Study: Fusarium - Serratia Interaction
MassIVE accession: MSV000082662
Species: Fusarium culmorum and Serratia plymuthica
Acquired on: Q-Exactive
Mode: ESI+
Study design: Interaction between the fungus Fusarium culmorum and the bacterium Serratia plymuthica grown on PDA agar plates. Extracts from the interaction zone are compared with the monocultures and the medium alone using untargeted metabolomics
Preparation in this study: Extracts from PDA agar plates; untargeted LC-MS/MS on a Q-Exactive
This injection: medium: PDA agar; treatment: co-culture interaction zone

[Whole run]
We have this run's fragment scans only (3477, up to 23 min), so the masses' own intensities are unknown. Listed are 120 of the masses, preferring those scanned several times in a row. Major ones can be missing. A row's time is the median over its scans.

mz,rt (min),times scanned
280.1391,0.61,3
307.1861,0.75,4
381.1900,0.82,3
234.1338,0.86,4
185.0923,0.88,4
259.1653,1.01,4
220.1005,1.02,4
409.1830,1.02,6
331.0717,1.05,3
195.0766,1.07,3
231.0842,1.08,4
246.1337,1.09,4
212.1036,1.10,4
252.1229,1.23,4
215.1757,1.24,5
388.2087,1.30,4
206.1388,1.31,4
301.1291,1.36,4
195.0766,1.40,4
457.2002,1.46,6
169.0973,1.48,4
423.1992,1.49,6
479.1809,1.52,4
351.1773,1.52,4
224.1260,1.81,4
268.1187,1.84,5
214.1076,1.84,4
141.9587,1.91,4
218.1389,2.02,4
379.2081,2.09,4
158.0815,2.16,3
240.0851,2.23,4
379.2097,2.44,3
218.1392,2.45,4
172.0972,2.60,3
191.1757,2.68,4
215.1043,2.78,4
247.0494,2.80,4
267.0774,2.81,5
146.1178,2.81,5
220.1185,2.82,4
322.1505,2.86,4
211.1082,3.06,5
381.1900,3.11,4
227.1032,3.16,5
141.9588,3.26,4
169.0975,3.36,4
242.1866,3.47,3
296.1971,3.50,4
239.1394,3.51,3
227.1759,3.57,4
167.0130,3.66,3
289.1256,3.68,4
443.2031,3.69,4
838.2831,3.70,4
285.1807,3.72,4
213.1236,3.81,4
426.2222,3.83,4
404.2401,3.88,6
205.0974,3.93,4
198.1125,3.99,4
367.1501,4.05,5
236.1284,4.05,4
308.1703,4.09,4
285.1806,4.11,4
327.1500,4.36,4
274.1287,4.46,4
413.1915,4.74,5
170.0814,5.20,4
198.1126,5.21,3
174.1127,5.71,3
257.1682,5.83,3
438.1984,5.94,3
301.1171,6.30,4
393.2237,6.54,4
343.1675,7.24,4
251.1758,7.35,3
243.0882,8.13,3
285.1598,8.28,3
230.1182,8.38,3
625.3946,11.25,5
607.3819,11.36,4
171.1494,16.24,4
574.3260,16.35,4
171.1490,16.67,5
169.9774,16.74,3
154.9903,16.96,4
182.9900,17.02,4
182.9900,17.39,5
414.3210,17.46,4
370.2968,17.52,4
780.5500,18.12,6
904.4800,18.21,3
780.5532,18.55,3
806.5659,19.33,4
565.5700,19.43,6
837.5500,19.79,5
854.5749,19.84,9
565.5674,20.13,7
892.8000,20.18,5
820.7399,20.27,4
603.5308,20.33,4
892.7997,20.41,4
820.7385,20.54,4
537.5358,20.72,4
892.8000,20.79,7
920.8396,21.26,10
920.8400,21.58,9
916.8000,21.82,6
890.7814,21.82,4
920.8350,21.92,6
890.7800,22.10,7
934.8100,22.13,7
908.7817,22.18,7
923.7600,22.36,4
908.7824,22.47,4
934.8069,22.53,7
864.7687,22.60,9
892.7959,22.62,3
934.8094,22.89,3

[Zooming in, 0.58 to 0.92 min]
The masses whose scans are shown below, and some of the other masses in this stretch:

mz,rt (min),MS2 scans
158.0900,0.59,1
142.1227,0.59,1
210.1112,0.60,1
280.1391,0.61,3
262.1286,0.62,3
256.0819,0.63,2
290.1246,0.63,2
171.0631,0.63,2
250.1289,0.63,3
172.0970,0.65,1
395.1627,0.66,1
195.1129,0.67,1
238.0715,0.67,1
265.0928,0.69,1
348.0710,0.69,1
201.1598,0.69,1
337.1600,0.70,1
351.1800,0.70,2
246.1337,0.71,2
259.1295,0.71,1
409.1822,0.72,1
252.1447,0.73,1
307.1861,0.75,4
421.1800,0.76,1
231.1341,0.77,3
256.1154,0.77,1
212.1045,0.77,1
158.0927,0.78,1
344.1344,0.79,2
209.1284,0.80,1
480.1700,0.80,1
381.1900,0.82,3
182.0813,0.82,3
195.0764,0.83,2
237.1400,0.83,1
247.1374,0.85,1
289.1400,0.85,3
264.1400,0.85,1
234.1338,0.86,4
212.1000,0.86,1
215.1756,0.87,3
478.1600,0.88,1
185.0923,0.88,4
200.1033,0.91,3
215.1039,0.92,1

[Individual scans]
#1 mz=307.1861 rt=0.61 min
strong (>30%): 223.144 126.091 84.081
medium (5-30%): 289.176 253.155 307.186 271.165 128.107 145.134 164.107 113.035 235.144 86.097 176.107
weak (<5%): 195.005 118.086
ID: Ion C13H27N2O6+, likely [M+H]+ of C13H26N2O6; structure open. Likely class: Organooxygen compounds.
Peak assignments: 307.186 precursor; 289.176 C13H25N2O5+ loss of H2O; 271.165 C13H23N2O4+ loss of 2 H2O; 253.155 C13H21N2O3+ loss of 3 H2O; 235.144 C13H19N2O2+; 223.144 C12H19N2O2+; 176.107 C11H14NO+; 164.107 C10H14NO+; 145.134 C7H17N2O+; 128.107 C7H14NO+; 126.091 C7H12NO+; 113.035 C4H5N2O2+; 86.097 C5H12N+; 84.081 C5H10N+
Structure candidates for C13H26N2O6 [M+H]+, most likely first: CC(=O)NCCCCCNCC(=O)C(O)C(O)C(O)CO (in silico), p=0.18; CC(=O)NCCCCCNCC1(O)OC(CO)C(O)C1O (in silico), p=0.03; something else, p=0.79

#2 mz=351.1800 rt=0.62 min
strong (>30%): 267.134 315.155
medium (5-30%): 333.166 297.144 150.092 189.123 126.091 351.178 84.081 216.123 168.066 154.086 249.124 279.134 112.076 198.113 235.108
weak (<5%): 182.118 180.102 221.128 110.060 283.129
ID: Small ions: 150.092 C9H12NO+, 84.081 C5H10N+. No confident formula. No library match.

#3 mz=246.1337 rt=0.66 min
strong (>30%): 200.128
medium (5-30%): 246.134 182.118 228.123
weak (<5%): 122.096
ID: Ion C11H20NO5+, likely [M+H]+ of C11H19NO5; structure open. Likely class: Carboxylic acids and derivatives.
Peak assignments: 246.134 precursor; 228.123 C11H18NO4+ loss of H2O; 200.128 C10H18NO3+ loss of CH2O2; 182.118 C10H16NO2+ loss of CH2O2 + H2O

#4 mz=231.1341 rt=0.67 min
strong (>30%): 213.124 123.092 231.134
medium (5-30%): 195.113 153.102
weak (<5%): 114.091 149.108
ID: Ion C10H19N2O4+, likely [M+H]+ of C10H18N2O4; structure open.
Peak assignments: 231.134 precursor; 213.124 C10H17N2O3+ loss of H2O; 195.113 C10H15N2O2+ loss of 2 H2O; 153.102 C8H13N2O+ loss of C2H6O3; 123.092 C7H11N2+; 114.091 C6H12NO+

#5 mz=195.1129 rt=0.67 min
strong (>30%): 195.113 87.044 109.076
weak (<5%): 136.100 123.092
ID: Composition C10H15N2O2+; not identified further.
Peak assignments: 195.113 precursor; 109.076 C6H9N2+ loss of C4H6O2; 87.044 C4H7O2+

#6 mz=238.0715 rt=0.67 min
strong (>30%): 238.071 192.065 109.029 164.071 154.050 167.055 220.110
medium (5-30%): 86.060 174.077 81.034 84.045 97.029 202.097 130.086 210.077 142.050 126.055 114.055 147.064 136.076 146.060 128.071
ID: Composition C11H12NO5+; not identified further.
Peak assignments: 238.071 precursor; 210.077 C10H12NO4+ loss of CO; 192.065 C10H10NO3+ loss of CH2O2; 164.071 C9H10NO2+ loss of C2H2O3; 154.050 C7H8NO3+ loss of C4H4O2; 146.060 C9H8NO+ loss of C2H4O4; 142.050 C6H8NO3+ loss of C5H4O2; 136.076 C8H10NO+; 126.055 C6H8NO2+; 114.055 C5H8NO2+; 109.029 C6H5O2+; 97.029 C5H5O2+; 86.060 C4H8NO+; 84.045 C4H6NO+; 81.034 C5H5O+

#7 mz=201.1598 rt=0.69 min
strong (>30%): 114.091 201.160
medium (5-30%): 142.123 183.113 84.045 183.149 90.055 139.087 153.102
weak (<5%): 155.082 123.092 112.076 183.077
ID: Ion C10H21N2O2+, likely [M+H]+ of C10H20N2O2; structure open.
Peak assignments: 201.160 precursor; 183.149 C10H19N2O+ loss of H2O; 153.102 C8H13N2O+; 142.123 C8H16NO+ loss of C2H5NO; 139.087 C7H11N2O+; 114.091 C6H12NO+ loss of C4H9NO; 90.055 C3H8NO2+; 84.045 C4H6NO+

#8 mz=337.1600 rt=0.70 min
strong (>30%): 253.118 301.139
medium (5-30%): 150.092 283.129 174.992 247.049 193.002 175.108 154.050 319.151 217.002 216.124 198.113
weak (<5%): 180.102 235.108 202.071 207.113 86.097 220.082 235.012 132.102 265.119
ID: Ion C13H25N2O8+, likely [M+H]+ of C13H24N2O8; structure open.
Peak assignments: 319.151 C13H23N2O7+ loss of H2O; 301.139 C13H21N2O6+ loss of 2 H2O; 283.129 C13H19N2O5+ loss of 3 H2O; 253.118 C12H17N2O4+; 235.108 C12H15N2O3+; 216.124 C10H18NO4+; 198.113 C10H16NO3+; 180.102 C10H14NO2+; 175.108 C7H15N2O3+; 154.050 C7H8NO3+; 150.092 C9H12NO+

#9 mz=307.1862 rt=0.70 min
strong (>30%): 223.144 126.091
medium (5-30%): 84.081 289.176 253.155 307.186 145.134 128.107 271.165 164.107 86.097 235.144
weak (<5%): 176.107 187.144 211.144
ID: Ion C13H27N2O6+, likely [M+H]+ of C13H26N2O6; structure open. Likely class: Organooxygen compounds.
Peak assignments: 307.186 precursor; 289.176 C13H25N2O5+ loss of H2O; 271.165 C13H23N2O4+ loss of 2 H2O; 253.155 C13H21N2O3+ loss of 3 H2O; 235.144 C13H19N2O2+; 223.144 C12H19N2O2+; 176.107 C11H14NO+; 164.107 C10H14NO+; 145.134 C7H17N2O+; 128.107 C7H14NO+; 126.091 C7H12NO+; 86.097 C5H12N+; 84.081 C5H10N+
Structure candidates for C13H26N2O6 [M+H]+, most likely first: CC(=O)NCCCCCNCC(=O)C(O)C(O)C(O)CO (in silico), p=0.18; CC(=O)NCCCCCNCC1(O)OC(CO)C(O)C1O (in silico), p=0.03; something else, p=0.79

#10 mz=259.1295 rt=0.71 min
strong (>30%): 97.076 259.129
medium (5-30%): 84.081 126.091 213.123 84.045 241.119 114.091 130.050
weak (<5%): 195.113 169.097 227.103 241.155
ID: Composition C11H19N2O5+; not identified further.
Peak assignments: 259.129 precursor; 241.119 C11H17N2O4+ loss of H2O; 213.123 C10H17N2O3+ loss of CH2O2; 195.113 C10H15N2O2+ loss of CH2O2 + H2O; 169.097 C8H13N2O2+ loss of C3H6O3; 130.050 C5H8NO3+; 126.091 C7H12NO+; 114.091 C6H12NO+; 97.076 C5H9N2+; 84.081 C5H10N+; 84.045 C4H6NO+

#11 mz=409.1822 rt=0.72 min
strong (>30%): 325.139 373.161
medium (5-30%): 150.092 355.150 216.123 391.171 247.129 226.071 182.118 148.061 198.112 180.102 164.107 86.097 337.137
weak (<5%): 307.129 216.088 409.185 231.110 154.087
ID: Ion C16H29N2O10+, likely [M+H]+ of C16H28N2O10; structure open.
Peak assignments: 409.185 precursor; 391.171 C16H27N2O9+ loss of H2O; 373.161 C16H25N2O8+ loss of 2 H2O; 355.150 C16H23N2O7+ loss of 3 H2O; 325.139 C15H21N2O6+; 307.129 C15H19N2O5+; 247.129 C10H19N2O5+; 216.123 C10H18NO4+; 216.088 C9H14NO5+; 198.112 C10H16NO3+; 182.118 C10H16NO2+; 180.102 C10H14NO2+; 164.107 C10H14NO+; 150.092 C9H12NO+; 148.061 C5H10NO4+; 86.097 C5H12N+
Structure candidates for C16H28N2O10 [M+H]+, most likely first: N-(1-deoxyfructos-1-yl)-valyl-glutamate, CC(C)C(NCC1(O)OCC(O)C(O)C1O)C(=O)NC(CCC(=O)O)C(=O)O, p=0.11; N-(1-deoxyfructos-1-yl)-isoleucyl-aspartate, CCC(C)C(NCC1(O)OCC(O)C(O)C1O)C(=O)NC(CC(=O)O)C(=O)O, p=0.03; CC(C)C(NCC(=O)C(O)C(O)C(O)CO)C(=O)NC(CCC(=O)O)C(=O)O (in silico), p=0.03; something else, p=0.83

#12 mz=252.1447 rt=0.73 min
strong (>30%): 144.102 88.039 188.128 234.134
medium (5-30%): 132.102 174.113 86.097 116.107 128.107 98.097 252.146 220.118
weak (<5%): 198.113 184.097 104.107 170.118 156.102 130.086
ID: Ion C10H22NO6+, likely [M+H]+ of C10H21NO6; structure open. Likely class: Carboxylic acids and derivatives.
Peak assignments: 252.146 precursor; 234.134 C10H20NO5+ loss of H2O; 220.118 C9H18NO5+ loss of CH4O; 198.113 C10H16NO3+ loss of 3 H2O; 188.128 C9H18NO3+ loss of CH2O2 + H2O; 174.113 C8H16NO3+ loss of C2H6O3; 144.102 C7H14NO2+; 132.102 C6H14NO2+; 128.107 C7H14NO+; 116.107 C6H14NO+; 98.097 C6H12N+; 88.039 C3H6NO2+; 86.097 C5H12N+

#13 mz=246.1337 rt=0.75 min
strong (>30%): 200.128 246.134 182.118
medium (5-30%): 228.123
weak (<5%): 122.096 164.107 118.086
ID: Ion C11H20NO5+, likely [M+H]+ of C11H19NO5; structure open. Likely class: Carboxylic acids and derivatives.
Peak assignments: 246.134 precursor; 228.123 C11H18NO4+ loss of H2O; 200.128 C10H18NO3+ loss of CH2O2; 182.118 C10H16NO2+ loss of CH2O2 + H2O; 122.096 C8H12N+

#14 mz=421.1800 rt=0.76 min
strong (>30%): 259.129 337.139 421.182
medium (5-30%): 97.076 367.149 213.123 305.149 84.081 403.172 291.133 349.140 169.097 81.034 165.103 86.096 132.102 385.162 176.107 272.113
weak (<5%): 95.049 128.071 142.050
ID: Neutral losses: 3 H2O to 367.149, C6H10O5 to 259.129. Small ions: 165.103 C9H13N2O+, 97.076 C5H9N2+, 86.096 C5H12N+, 84.081 C5H10N+, 81.034 C5H5O+. Tentative formulas, best first: C17H29N2O10+, score 0.36. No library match.

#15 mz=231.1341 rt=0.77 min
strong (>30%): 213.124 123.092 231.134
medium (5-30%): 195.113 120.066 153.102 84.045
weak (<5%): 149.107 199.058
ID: Ion C10H19N2O4+, likely [M+H]+ of C10H18N2O4; structure open.
Peak assignments: 231.134 precursor; 213.124 C10H17N2O3+ loss of H2O; 195.113 C10H15N2O2+ loss of 2 H2O; 153.102 C8H13N2O+ loss of C2H6O3; 123.092 C7H11N2+; 120.066 C4H10NO3+; 84.045 C4H6NO+

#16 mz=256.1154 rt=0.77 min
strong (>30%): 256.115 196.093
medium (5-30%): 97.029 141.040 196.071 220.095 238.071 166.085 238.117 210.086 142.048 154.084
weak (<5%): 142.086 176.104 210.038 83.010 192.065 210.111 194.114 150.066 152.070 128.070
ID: Composition C10H19NNaO5+; not identified further.

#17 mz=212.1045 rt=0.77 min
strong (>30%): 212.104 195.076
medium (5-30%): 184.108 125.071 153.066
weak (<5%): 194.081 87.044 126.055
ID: Composition C9H14N3O3+; not identified further. Likely class: Carboxylic acids and derivatives.
Peak assignments: 212.104 precursor; 195.076 C9H11N2O3+ loss of NH3; 184.108 C8H14N3O2+ loss of CO; 153.066 C7H9N2O2+ loss of C2H5NO; 125.071 C6H9N2O+ loss of C3H5NO2; 87.044 C4H7O2+

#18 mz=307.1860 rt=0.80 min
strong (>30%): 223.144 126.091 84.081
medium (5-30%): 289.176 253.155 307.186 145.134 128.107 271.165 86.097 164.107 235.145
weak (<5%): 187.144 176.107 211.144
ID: Ion C13H27N2O6+, likely [M+H]+ of C13H26N2O6; structure open. Likely class: Organooxygen compounds.
Peak assignments: 307.186 precursor; 289.176 C13H25N2O5+ loss of H2O; 271.165 C13H23N2O4+ loss of 2 H2O; 253.155 C13H21N2O3+ loss of 3 H2O; 235.145 C13H19N2O2+; 223.144 C12H19N2O2+; 211.144 C11H19N2O2+; 187.144 C9H19N2O2+; 176.107 C11H14NO+; 164.107 C10H14NO+; 145.134 C7H17N2O+; 128.107 C7H14NO+; 126.091 C7H12NO+; 86.097 C5H12N+; 84.081 C5H10N+
Structure candidates for C13H26N2O6 [M+H]+, most likely first: CC(=O)NCCCCCNCC(=O)C(O)C(O)C(O)CO (in silico), p=0.18; CC(=O)NCCCCCNCC1(O)OC(CO)C(O)C1O (in silico), p=0.03; something else, p=0.79

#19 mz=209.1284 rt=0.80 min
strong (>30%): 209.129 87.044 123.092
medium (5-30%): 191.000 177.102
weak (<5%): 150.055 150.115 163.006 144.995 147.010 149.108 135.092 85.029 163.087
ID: Composition C11H17N2O2+; not identified further.
Peak assignments: 209.129 precursor; 177.102 C10H13N2O+ loss of CH4O; 150.115 C9H14N2+•; 150.055 C8H8NO2+ loss of C3H9N; 149.108 C9H13N2+ loss of C2H4O2; 135.092 C8H11N2+ loss of C3H6O2; 123.092 C7H11N2+ loss of C4H6O2; 87.044 C4H7O2+; 85.029 C4H5O2+
Structure candidates for C11H17N2O2 [M]+, most likely first: CC(=O)OCC[n+]1ccc(N(C)C)cc1 (in silico), p=0.13; CN(C)c1cc[n+](CCCC(=O)O)cc1 (in silico), p=0.03; something else, p=0.84

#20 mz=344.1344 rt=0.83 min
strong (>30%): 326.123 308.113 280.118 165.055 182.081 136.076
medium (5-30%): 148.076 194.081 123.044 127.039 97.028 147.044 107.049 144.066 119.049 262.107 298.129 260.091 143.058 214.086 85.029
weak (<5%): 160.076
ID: Ion C15H22NO8+, likely [M+H]+ of C15H21NO8; structure open. Likely class: Carboxylic acids and derivatives.
Peak assignments: 326.123 C15H20NO7+ loss of H2O; 308.113 C15H18NO6+ loss of 2 H2O; 298.129 C14H20NO6+ loss of CH2O2; 280.118 C14H18NO5+ loss of CH2O2 + H2O; 262.107 C14H16NO4+; 260.091 C14H14NO4+; 214.086 C13H12NO2+; 194.081 C10H12NO3+; 182.081 C9H12NO3+; 165.055 C9H9O3+; 160.076 C10H10NO+; 148.076 C9H10NO+; 147.044 C9H7O2+; 144.066 C6H10NO3+; 136.076 C8H10NO+; 127.039 C6H7O3+; 123.044 C7H7O2+; 119.049 C8H7O+; 107.049 C7H7O+; 97.028 C5H5O2+; 85.029 C4H5O2+
Structure candidates for C15H21NO8 [M+H]+, most likely first: N-(1-deoxy-fructopyranos-1-yl)-tyrosine betaine, O=C(O)C(Cc1ccc(O)cc1)NCC1(O)OCC(O)C(O)C1O, p=0.18; N-Fructosyl tyrosine, O=C(O)C(Cc1ccc(O)cc1)NCC1(O)OC(CO)C(O)C1O, p=0.17; O=C(O)C(Cc1ccc(O)cc1)NCC(=O)C(O)C(O)C(O)CO, p=0.03; something else, p=0.62

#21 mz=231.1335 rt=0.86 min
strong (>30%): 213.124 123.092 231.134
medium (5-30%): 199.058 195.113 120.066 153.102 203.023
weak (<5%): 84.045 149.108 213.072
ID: Ion C10H19N2O4+, likely [M+H]+ of C10H18N2O4; structure open.
Peak assignments: 231.134 precursor; 213.124 C10H17N2O3+ loss of H2O; 195.113 C10H15N2O2+ loss of 2 H2O; 153.102 C8H13N2O+ loss of C2H6O3; 123.092 C7H11N2+; 120.066 C4H10NO3+; 84.045 C4H6NO+

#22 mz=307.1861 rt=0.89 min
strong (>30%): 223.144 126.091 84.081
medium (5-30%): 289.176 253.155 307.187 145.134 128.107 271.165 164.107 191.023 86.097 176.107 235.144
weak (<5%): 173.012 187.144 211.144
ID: Ion C13H27N2O6+, likely [M+H]+ of C13H26N2O6; structure open.
Peak assignments: 307.187 precursor; 289.176 C13H25N2O5+ loss of H2O; 271.165 C13H23N2O4+ loss of 2 H2O; 253.155 C13H21N2O3+ loss of 3 H2O; 235.144 C13H19N2O2+; 223.144 C12H19N2O2+; 176.107 C11H14NO+; 164.107 C10H14NO+; 145.134 C7H17N2O+; 128.107 C7H14NO+; 126.091 C7H12NO+; 86.097 C5H12N+; 84.081 C5H10N+
Structure candidates for C13H26N2O6 [M+H]+, most likely first: CC(=O)NCCCCCNCC(=O)C(O)C(O)C(O)CO (in silico), p=0.18; CC(=O)NCCCCCNCC1(O)OC(CO)C(O)C1O (in silico), p=0.03; something else, p=0.79

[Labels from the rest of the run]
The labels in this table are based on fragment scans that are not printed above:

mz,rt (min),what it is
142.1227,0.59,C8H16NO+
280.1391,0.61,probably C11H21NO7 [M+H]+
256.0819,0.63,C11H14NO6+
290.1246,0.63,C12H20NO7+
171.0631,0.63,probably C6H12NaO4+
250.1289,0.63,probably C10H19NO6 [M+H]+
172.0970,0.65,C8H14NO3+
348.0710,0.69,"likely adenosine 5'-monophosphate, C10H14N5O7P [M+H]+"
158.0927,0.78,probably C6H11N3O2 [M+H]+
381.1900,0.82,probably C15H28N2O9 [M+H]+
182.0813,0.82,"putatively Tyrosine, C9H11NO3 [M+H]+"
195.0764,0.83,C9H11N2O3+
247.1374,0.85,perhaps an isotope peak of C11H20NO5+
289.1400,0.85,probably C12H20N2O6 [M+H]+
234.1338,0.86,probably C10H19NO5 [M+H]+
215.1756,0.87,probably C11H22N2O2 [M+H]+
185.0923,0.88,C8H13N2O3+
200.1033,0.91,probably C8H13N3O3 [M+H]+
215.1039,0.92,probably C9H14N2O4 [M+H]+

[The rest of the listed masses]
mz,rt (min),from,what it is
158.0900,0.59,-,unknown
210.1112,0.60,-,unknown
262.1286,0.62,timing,probably [M+H-H2O]+ of the molecule that gives 280.1391 (C11H21NO7)
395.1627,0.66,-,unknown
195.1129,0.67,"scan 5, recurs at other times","C10H15N2O2+ (perhaps background, or a peak's tail)"
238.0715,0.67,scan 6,C11H12NO5+
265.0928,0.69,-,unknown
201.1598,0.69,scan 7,probably C10H20N2O2 [M+H]+
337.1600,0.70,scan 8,probably C13H24N2O8 [M+H]+
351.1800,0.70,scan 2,unknown
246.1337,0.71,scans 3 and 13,probably C11H19NO5 [M+H]+
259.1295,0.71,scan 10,C11H19N2O5+
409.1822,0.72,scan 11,probably C16H28N2O10 [M+H]+
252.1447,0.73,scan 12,probably C10H21NO6 [M+H]+
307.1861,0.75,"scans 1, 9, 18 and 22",probably C13H26N2O6 [M+H]+
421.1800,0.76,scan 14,unknown
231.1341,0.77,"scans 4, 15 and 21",probably C10H18N2O4 [M+H]+
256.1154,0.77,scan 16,probably C10H19NNaO5+
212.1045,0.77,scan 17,C9H14N3O3+
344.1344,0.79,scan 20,probably C15H21NO8 [M+H]+
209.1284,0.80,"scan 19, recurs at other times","C11H17N2O2+ (perhaps background, or a peak's tail)"
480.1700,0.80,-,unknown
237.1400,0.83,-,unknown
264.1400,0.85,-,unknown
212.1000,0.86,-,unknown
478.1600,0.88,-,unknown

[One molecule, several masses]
- At 0.61 min, 2 masses probably come from one molecule, C11H21NO7: 280.1391 [M+H]+ and 262.1286 [M+H-H2O]+.